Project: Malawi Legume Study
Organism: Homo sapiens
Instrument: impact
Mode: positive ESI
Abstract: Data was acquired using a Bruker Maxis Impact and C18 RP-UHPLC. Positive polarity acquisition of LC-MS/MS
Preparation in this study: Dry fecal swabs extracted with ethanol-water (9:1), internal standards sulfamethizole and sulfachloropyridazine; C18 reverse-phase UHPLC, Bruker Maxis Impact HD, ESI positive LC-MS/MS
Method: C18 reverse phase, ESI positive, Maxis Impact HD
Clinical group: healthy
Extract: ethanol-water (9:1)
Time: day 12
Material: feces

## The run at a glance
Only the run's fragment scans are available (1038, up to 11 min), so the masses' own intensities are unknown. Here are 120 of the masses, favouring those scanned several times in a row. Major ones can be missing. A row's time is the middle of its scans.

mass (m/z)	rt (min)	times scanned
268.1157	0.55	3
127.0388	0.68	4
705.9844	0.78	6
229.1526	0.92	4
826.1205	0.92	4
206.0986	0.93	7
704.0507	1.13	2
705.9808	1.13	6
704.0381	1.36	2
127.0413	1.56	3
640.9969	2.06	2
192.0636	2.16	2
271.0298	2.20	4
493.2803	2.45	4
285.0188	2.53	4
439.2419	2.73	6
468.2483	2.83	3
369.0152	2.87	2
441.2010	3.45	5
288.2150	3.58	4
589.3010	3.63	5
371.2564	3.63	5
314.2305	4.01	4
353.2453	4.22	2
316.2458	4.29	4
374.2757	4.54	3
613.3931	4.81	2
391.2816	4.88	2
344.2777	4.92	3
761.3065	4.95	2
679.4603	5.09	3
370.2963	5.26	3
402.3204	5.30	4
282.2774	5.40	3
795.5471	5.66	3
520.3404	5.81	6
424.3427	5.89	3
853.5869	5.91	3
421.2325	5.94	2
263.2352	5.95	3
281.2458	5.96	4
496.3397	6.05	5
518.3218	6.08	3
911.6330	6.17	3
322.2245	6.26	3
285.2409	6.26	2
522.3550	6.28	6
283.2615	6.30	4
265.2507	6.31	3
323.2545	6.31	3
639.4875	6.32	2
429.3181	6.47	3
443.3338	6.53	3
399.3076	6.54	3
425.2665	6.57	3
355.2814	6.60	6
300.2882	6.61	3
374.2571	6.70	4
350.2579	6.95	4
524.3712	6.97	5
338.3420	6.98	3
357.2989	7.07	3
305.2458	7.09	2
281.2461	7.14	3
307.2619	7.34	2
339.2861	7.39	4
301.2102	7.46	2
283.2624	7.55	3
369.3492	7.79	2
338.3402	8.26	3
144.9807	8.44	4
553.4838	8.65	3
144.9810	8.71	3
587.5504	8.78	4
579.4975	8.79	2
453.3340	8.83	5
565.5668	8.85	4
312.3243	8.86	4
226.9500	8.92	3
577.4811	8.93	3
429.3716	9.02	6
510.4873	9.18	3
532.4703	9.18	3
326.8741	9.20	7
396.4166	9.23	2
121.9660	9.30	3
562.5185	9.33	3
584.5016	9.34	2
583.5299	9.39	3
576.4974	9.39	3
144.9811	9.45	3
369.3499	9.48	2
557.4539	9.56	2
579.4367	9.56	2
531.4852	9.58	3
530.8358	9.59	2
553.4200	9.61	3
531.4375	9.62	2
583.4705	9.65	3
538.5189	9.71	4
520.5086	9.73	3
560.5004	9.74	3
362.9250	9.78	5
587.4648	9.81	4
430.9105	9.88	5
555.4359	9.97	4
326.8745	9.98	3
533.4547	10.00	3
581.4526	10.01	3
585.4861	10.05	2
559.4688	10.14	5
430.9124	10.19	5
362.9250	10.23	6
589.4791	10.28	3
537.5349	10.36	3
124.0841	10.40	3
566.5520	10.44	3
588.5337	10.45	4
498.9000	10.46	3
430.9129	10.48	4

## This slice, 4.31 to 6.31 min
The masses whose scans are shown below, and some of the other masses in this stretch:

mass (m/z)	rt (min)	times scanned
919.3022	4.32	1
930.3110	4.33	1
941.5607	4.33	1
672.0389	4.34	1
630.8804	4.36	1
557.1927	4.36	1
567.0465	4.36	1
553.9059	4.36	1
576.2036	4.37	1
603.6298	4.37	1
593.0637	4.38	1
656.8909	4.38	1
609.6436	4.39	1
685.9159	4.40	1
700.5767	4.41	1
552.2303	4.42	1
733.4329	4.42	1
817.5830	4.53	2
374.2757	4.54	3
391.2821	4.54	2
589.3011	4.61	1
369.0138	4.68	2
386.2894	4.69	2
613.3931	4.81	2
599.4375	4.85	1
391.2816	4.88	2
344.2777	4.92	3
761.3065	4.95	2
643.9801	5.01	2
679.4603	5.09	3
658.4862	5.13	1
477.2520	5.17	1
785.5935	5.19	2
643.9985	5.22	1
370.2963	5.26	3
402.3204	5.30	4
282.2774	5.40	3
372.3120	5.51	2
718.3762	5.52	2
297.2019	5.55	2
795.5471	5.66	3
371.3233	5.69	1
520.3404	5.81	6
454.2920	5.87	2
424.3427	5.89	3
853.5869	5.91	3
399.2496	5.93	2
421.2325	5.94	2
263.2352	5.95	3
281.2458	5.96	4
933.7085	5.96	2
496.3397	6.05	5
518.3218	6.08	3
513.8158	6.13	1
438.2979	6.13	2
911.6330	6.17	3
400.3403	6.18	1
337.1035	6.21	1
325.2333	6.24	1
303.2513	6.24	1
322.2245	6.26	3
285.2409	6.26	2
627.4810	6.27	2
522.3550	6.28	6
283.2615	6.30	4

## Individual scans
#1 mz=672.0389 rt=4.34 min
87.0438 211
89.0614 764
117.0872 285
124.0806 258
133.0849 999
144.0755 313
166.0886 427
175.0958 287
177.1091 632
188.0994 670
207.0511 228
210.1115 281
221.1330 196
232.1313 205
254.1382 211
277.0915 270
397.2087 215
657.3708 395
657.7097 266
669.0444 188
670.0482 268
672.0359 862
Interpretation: By mass alone: 87.0438 C4H7O2+. No formula scored well. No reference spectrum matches.

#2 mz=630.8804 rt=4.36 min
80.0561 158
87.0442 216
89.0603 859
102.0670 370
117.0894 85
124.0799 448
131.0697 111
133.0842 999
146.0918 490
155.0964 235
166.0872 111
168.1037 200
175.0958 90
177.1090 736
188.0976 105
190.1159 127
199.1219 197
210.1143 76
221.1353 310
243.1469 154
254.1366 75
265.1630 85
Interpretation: By mass alone: 89.0603 C4H9O2+, 87.0442 C4H7O2+. Possible markers: 89.0603 (polyethylene glycol unit). No formula scored well. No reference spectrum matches.

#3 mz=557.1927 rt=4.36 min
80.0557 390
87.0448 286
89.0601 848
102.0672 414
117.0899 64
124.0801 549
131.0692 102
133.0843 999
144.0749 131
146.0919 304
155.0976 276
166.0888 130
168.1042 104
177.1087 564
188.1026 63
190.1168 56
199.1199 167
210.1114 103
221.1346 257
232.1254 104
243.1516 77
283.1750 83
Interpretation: By mass alone: 144.0749 C5H10N3O2+, 89.0601 C4H9O2+, 87.0448 C4H7O2+. Possible markers: 89.0601 (polyethylene glycol unit). No formula scored well. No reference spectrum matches.

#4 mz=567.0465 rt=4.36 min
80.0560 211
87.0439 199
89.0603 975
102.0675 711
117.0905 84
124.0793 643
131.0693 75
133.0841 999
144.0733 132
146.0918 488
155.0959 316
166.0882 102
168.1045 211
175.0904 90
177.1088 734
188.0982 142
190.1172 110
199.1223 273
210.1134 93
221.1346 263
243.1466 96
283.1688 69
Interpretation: By mass alone: 89.0603 C4H9O2+, 87.0439 C4H7O2+. Possible markers: 89.0603 (polyethylene glycol unit). No formula scored well. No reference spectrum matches.

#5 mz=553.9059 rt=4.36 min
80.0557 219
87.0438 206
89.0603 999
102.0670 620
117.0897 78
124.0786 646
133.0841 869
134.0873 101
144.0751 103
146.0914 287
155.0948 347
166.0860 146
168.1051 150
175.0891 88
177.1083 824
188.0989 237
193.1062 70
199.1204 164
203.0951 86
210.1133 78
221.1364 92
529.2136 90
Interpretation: By mass alone: 144.0751 C5H10N3O2+, 89.0603 C4H9O2+, 87.0438 C4H7O2+. Possible markers: 89.0603 (polyethylene glycol unit). No formula scored well. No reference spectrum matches.

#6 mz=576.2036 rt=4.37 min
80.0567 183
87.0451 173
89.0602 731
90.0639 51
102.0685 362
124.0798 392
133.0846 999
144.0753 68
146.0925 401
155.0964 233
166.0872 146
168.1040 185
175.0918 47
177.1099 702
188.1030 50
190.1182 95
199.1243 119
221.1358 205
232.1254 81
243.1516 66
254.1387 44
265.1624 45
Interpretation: By mass alone: 144.0753 C5H10N3O2+, 89.0602 C4H9O2+, 87.0451 C4H7O2+. Possible markers: 89.0602 (polyethylene glycol unit). No formula scored well. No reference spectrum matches.

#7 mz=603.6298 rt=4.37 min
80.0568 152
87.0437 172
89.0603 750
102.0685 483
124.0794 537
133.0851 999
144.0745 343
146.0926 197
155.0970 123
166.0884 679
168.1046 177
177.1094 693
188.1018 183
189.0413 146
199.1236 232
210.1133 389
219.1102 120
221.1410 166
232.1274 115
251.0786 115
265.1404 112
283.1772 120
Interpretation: By mass alone: 89.0603 C4H9O2+, 87.0437 C4H7O2+. Possible markers: 89.0603 (polyethylene glycol unit). No formula scored well. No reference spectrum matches.

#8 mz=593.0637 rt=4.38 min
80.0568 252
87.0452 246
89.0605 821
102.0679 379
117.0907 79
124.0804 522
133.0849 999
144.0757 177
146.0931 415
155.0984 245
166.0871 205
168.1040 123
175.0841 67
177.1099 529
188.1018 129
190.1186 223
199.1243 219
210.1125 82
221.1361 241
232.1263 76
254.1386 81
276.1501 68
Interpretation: By mass alone: 89.0605 C4H9O2+, 87.0452 C4H7O2+. Possible markers: 89.0605 (polyethylene glycol unit). No formula scored well. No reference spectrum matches.

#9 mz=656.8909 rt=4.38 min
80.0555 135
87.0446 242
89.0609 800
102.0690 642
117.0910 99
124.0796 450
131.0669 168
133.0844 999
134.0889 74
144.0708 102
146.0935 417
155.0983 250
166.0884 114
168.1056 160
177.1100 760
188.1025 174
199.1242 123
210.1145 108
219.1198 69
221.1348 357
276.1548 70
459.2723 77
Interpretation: By mass alone: 89.0609 C4H9O2+, 87.0446 C4H7O2+. Possible markers: 89.0609 (polyethylene glycol unit). No formula scored well. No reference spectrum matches.

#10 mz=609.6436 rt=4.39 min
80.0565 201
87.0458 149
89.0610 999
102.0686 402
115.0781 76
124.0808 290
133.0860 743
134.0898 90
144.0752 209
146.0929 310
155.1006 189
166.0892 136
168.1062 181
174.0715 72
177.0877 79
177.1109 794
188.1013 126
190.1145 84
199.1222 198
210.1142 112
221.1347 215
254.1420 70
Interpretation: By mass alone: 144.0752 C5H10N3O2+, 89.0610 C4H9O2+. Possible markers: 89.0610 (polyethylene glycol unit). No formula scored well. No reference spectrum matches.

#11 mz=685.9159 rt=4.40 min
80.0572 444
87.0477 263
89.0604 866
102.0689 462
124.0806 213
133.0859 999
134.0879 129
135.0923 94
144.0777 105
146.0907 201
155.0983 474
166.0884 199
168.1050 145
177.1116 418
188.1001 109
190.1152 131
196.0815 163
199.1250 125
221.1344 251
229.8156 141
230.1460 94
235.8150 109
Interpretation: By mass alone: 146.0907 C5H12N3O2+, 89.0604 C4H9O2+. Possible markers: 89.0604 (polyethylene glycol unit). No formula scored well. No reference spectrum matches.

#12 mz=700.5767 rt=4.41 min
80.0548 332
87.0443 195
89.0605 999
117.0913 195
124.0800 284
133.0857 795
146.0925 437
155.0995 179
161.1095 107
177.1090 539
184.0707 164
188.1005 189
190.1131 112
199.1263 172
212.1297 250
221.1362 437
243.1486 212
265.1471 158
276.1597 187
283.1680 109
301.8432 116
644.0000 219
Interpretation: By mass alone: 89.0605 C4H9O2+, 87.0443 C4H7O2+. Possible markers: 89.0605 (polyethylene glycol unit). No formula scored well. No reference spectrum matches.

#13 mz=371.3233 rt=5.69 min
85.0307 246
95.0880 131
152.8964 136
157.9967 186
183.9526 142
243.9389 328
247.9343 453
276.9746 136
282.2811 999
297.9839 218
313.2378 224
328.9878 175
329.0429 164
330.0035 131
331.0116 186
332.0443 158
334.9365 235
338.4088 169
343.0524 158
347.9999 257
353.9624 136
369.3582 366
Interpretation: Tentative composition C21H43N2O3+. This scan alone may not settle the call. Some main peaks are unassigned, so the spectrum may be mixed.

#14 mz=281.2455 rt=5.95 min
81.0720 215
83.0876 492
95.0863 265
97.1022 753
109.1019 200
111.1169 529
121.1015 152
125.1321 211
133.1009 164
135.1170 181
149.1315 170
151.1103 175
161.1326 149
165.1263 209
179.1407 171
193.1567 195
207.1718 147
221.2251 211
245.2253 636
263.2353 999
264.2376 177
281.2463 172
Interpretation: Ion C18H33O2+, likely [M+H]+ of C18H32O2; structure open.
Assigned peaks:
281.2463: precursor
263.2353: C18H31O+ loss of H2O
245.2253: C18H29+ loss of 2 H2O
221.2251: C16H29+ loss of C2H4O2
207.1718: C14H23O+ loss of C4H10O
193.1567: C13H21O+ loss of C5H12O
165.1263: C11H17O+
151.1103: C10H15O+
149.1315: C11H17+
135.1170: C10H15+
133.1009: C10H13+
125.1321: C9H17+
121.1015: C9H13+
111.1169: C8H15+
109.1019: C8H13+
97.1022: C7H13+
95.0863: C7H11+

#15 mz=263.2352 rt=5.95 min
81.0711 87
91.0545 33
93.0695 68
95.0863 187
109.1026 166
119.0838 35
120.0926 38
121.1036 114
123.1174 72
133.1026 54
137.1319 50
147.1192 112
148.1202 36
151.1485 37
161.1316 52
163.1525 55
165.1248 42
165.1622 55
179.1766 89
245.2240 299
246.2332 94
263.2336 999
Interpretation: Elutes with scan 14, and together they fit one molecule, C18H32O2, as [M+H]+ there and [M+H-H2O]+ here. So this ion is probably C18H31O+.
Assigned peaks:
263.2336: precursor
245.2240: C18H29+ loss of H2O
165.1622: C12H21+ loss of C6H10O
161.1316: C12H17+
151.1485: C11H19+
137.1319: C10H17+
123.1174: C9H15+
119.0838: C9H11+
95.0863: C7H11+
93.0695: C7H9+
91.0545: C7H7+
81.0711: C6H9+

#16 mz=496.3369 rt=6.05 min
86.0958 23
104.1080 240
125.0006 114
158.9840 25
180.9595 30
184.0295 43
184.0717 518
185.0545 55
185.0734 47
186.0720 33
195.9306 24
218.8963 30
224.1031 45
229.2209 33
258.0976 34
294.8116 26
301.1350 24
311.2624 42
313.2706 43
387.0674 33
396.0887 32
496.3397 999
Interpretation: Fragments are those of a lysophosphatidylcholine. Mass fits LPC 16:0, C24H50NO7P, as [M+H]+.
Assigned peaks:
496.3397: precursor
313.2706: C19H37O3+
224.1031: C8H19NO4P+
184.0717: C5H15NO4P+
158.9840: C5H4O4P+
125.0006: C2H6O4P+
104.1080: C5H14NO+
86.0958: C5H12N+

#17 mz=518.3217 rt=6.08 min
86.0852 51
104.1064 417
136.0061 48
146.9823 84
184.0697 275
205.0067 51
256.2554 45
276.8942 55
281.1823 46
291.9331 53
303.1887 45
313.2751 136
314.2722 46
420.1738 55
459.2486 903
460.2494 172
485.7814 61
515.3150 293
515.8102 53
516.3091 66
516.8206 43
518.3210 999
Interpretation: Appears at about the same time as scan 16, and together they fit one molecule, C24H50NO7P, as [M+H]+ there and [M+Na]+ here. A weak lead: LPC 16:0, C24H50NO7P, [M+Na]+.
Assigned peaks:
518.3210: precursor
459.2486: C21H41NaO7P+ loss of C3H9N
104.1064: C5H14NO+

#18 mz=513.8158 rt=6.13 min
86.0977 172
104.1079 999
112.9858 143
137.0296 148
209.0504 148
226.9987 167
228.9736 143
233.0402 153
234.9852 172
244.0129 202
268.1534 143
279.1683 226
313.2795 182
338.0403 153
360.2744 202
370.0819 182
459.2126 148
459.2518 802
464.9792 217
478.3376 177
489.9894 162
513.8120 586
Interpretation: By mass alone: 104.1079 C5H14NO+, 86.0977 C5H12N+. Possible markers: 104.1079 (choline), 86.0977 (leucine or isoleucine immonium). No formula scored well. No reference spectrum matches.

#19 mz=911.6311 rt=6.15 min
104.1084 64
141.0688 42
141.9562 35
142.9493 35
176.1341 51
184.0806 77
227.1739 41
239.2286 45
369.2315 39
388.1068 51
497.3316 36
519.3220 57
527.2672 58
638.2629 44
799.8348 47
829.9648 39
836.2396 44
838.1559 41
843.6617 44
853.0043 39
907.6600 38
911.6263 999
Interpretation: Tentative composition C45H92NaO16+. This ion alone may not settle the call.

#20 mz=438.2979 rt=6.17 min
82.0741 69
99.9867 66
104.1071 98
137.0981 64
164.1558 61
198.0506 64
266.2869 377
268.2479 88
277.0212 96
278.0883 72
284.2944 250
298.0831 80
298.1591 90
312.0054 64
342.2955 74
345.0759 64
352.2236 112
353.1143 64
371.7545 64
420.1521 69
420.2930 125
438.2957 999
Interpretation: Composition C21H45NO6P+; not identified further. This scan alone may not settle the call.

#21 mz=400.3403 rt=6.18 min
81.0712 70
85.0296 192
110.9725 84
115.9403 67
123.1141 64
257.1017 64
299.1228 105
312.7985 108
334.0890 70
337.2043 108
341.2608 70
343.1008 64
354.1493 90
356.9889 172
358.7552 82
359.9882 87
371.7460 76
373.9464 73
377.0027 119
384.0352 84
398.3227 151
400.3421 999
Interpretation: Tentative composition C23H46NO4+.

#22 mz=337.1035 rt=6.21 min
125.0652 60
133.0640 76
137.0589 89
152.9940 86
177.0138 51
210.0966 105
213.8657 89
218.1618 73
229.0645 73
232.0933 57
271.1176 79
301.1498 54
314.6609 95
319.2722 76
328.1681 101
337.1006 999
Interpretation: Composition C18H18NaO5+; not identified further. This ion alone may not settle the call.

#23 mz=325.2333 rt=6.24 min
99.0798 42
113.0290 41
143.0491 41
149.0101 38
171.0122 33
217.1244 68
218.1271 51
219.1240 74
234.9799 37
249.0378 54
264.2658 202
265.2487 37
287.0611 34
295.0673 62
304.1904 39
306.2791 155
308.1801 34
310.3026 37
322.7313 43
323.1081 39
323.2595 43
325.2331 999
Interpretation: Composition C17H34NaO4+; not identified further. This ion alone may not settle the call.

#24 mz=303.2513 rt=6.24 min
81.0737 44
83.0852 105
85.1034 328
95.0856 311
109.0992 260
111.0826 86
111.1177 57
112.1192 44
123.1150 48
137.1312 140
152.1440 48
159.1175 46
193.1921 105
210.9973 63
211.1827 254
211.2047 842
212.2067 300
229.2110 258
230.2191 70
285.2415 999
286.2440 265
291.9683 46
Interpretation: A weak lead: MG 14:0, C17H34O4, [M+H]+. This scan alone may not settle the call.
Assigned peaks:
285.2415: C17H33O3+ loss of H2O
211.2047: C14H27O+ loss of C3H8O3
159.1175: C12H15+
137.1312: C10H17+
123.1150: C9H15+
111.1177: C8H15+
95.0856: C7H11+
83.0852: C6H11+

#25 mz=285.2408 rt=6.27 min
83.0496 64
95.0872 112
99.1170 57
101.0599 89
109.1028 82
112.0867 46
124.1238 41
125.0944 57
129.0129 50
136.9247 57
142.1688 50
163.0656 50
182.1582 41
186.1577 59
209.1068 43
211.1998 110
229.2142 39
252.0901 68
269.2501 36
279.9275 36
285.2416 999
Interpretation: Composition C17H33O3+; not identified further. This scan alone may not settle the call.

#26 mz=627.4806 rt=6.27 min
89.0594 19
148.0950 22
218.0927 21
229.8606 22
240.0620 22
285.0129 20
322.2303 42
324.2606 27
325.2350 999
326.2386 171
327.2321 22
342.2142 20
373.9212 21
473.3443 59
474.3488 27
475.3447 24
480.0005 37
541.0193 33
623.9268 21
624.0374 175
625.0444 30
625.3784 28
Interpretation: Elutes with scan 24, and together they fit one molecule, C17H34O4, as [M+H]+ there and [2M+Na]+ here. So this ion is probably C34H68NaO8+.

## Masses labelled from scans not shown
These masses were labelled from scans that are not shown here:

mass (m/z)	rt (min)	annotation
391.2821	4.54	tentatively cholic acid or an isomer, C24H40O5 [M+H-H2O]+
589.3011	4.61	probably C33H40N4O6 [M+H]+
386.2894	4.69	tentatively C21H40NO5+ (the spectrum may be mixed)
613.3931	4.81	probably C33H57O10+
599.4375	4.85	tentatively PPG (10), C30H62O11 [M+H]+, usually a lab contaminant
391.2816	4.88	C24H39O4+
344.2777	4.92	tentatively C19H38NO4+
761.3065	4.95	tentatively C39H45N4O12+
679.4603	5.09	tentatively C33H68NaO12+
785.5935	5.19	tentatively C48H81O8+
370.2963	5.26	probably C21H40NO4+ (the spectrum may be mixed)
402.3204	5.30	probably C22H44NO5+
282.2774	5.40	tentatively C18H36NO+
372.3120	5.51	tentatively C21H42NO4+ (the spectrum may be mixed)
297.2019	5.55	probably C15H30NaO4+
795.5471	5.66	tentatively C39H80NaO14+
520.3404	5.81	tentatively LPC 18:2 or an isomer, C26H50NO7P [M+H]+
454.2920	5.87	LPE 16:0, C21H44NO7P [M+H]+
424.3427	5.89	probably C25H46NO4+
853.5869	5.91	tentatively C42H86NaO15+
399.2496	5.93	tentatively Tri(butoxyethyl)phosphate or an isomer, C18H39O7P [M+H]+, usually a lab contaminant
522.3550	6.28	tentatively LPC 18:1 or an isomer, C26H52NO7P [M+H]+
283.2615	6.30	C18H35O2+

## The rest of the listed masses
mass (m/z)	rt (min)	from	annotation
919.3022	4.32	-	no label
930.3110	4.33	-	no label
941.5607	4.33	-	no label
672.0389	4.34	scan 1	no label
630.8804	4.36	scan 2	no label
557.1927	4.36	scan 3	no label
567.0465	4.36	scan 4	no label
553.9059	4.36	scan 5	no label
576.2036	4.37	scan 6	no label
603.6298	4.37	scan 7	no label
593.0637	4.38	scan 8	no label
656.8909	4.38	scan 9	no label
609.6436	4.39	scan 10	no label
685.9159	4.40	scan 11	no label
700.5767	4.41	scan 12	no label
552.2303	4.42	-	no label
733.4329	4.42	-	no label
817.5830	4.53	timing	probably [2M+H]+ of the molecule that gives 391.2821 (tentatively cholic acid or an isomer)
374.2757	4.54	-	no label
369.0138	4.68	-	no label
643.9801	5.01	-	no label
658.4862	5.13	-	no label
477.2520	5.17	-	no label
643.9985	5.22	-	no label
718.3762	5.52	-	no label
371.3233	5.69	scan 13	tentatively C21H43N2O3+ (the spectrum may be mixed)
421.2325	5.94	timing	probably [M+Na]+ of the molecule that gives 399.2496 (tentatively Tri(butoxyethyl)phosphate or an isomer), usually a lab contaminant
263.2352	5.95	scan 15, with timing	probably [M+H-H2O]+ of the molecule that gives 281.2458 (C18H32O2)
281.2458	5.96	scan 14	probably C18H32O2 [M+H]+
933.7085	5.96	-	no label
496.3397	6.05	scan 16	LPC 16:0, C24H50NO7P [M+H]+
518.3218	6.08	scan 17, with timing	probably [M+Na]+ of the molecule that gives 496.3397 (LPC 16:0)
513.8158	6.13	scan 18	no label
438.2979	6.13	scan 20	probably C21H45NO6P+
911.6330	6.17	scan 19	tentatively C45H92NaO16+
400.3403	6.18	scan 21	tentatively C23H46NO4+
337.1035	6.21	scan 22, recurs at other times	probably C18H18NaO5+ (perhaps background, or a peak's tail)
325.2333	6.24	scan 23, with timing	probably [M+Na]+ of the molecule that gives 303.2513 (tentatively MG 14:0)
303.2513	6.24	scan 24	tentatively MG 14:0, C17H34O4 [M+H]+
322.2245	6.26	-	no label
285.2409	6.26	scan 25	probably C17H33O3+
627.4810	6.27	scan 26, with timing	probably [2M+Na]+ of the molecule that gives 303.2513 (tentatively MG 14:0)

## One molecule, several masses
- At 4.54 min, 2 masses probably come from one molecule, tentatively cholic acid or an isomer (C24H40O5): 391.2821 [M+H-H2O]+ and 817.5830 [2M+H]+.
- At 5.93 min, 2 masses probably come from one molecule, tentatively Tri(butoxyethyl)phosphate or an isomer (C18H39O7P), usually a lab contaminant: 399.2496 [M+H]+ and 421.2325 [M+Na]+.
- At 5.96 min, 2 masses probably come from one molecule, C18H32O2: 281.2458 [M+H]+ and 263.2352 [M+H-H2O]+.
- At 6.05 min, 2 masses probably come from one molecule, LPC 16:0 (C24H50NO7P): 496.3397 [M+H]+ and 518.3218 [M+Na]+.
- At 6.24 min, 3 masses probably come from one molecule, tentatively MG 14:0 (C17H34O4): 303.2513 [M+H]+, 325.2333 [M+Na]+ and 627.4810 [2M+Na]+.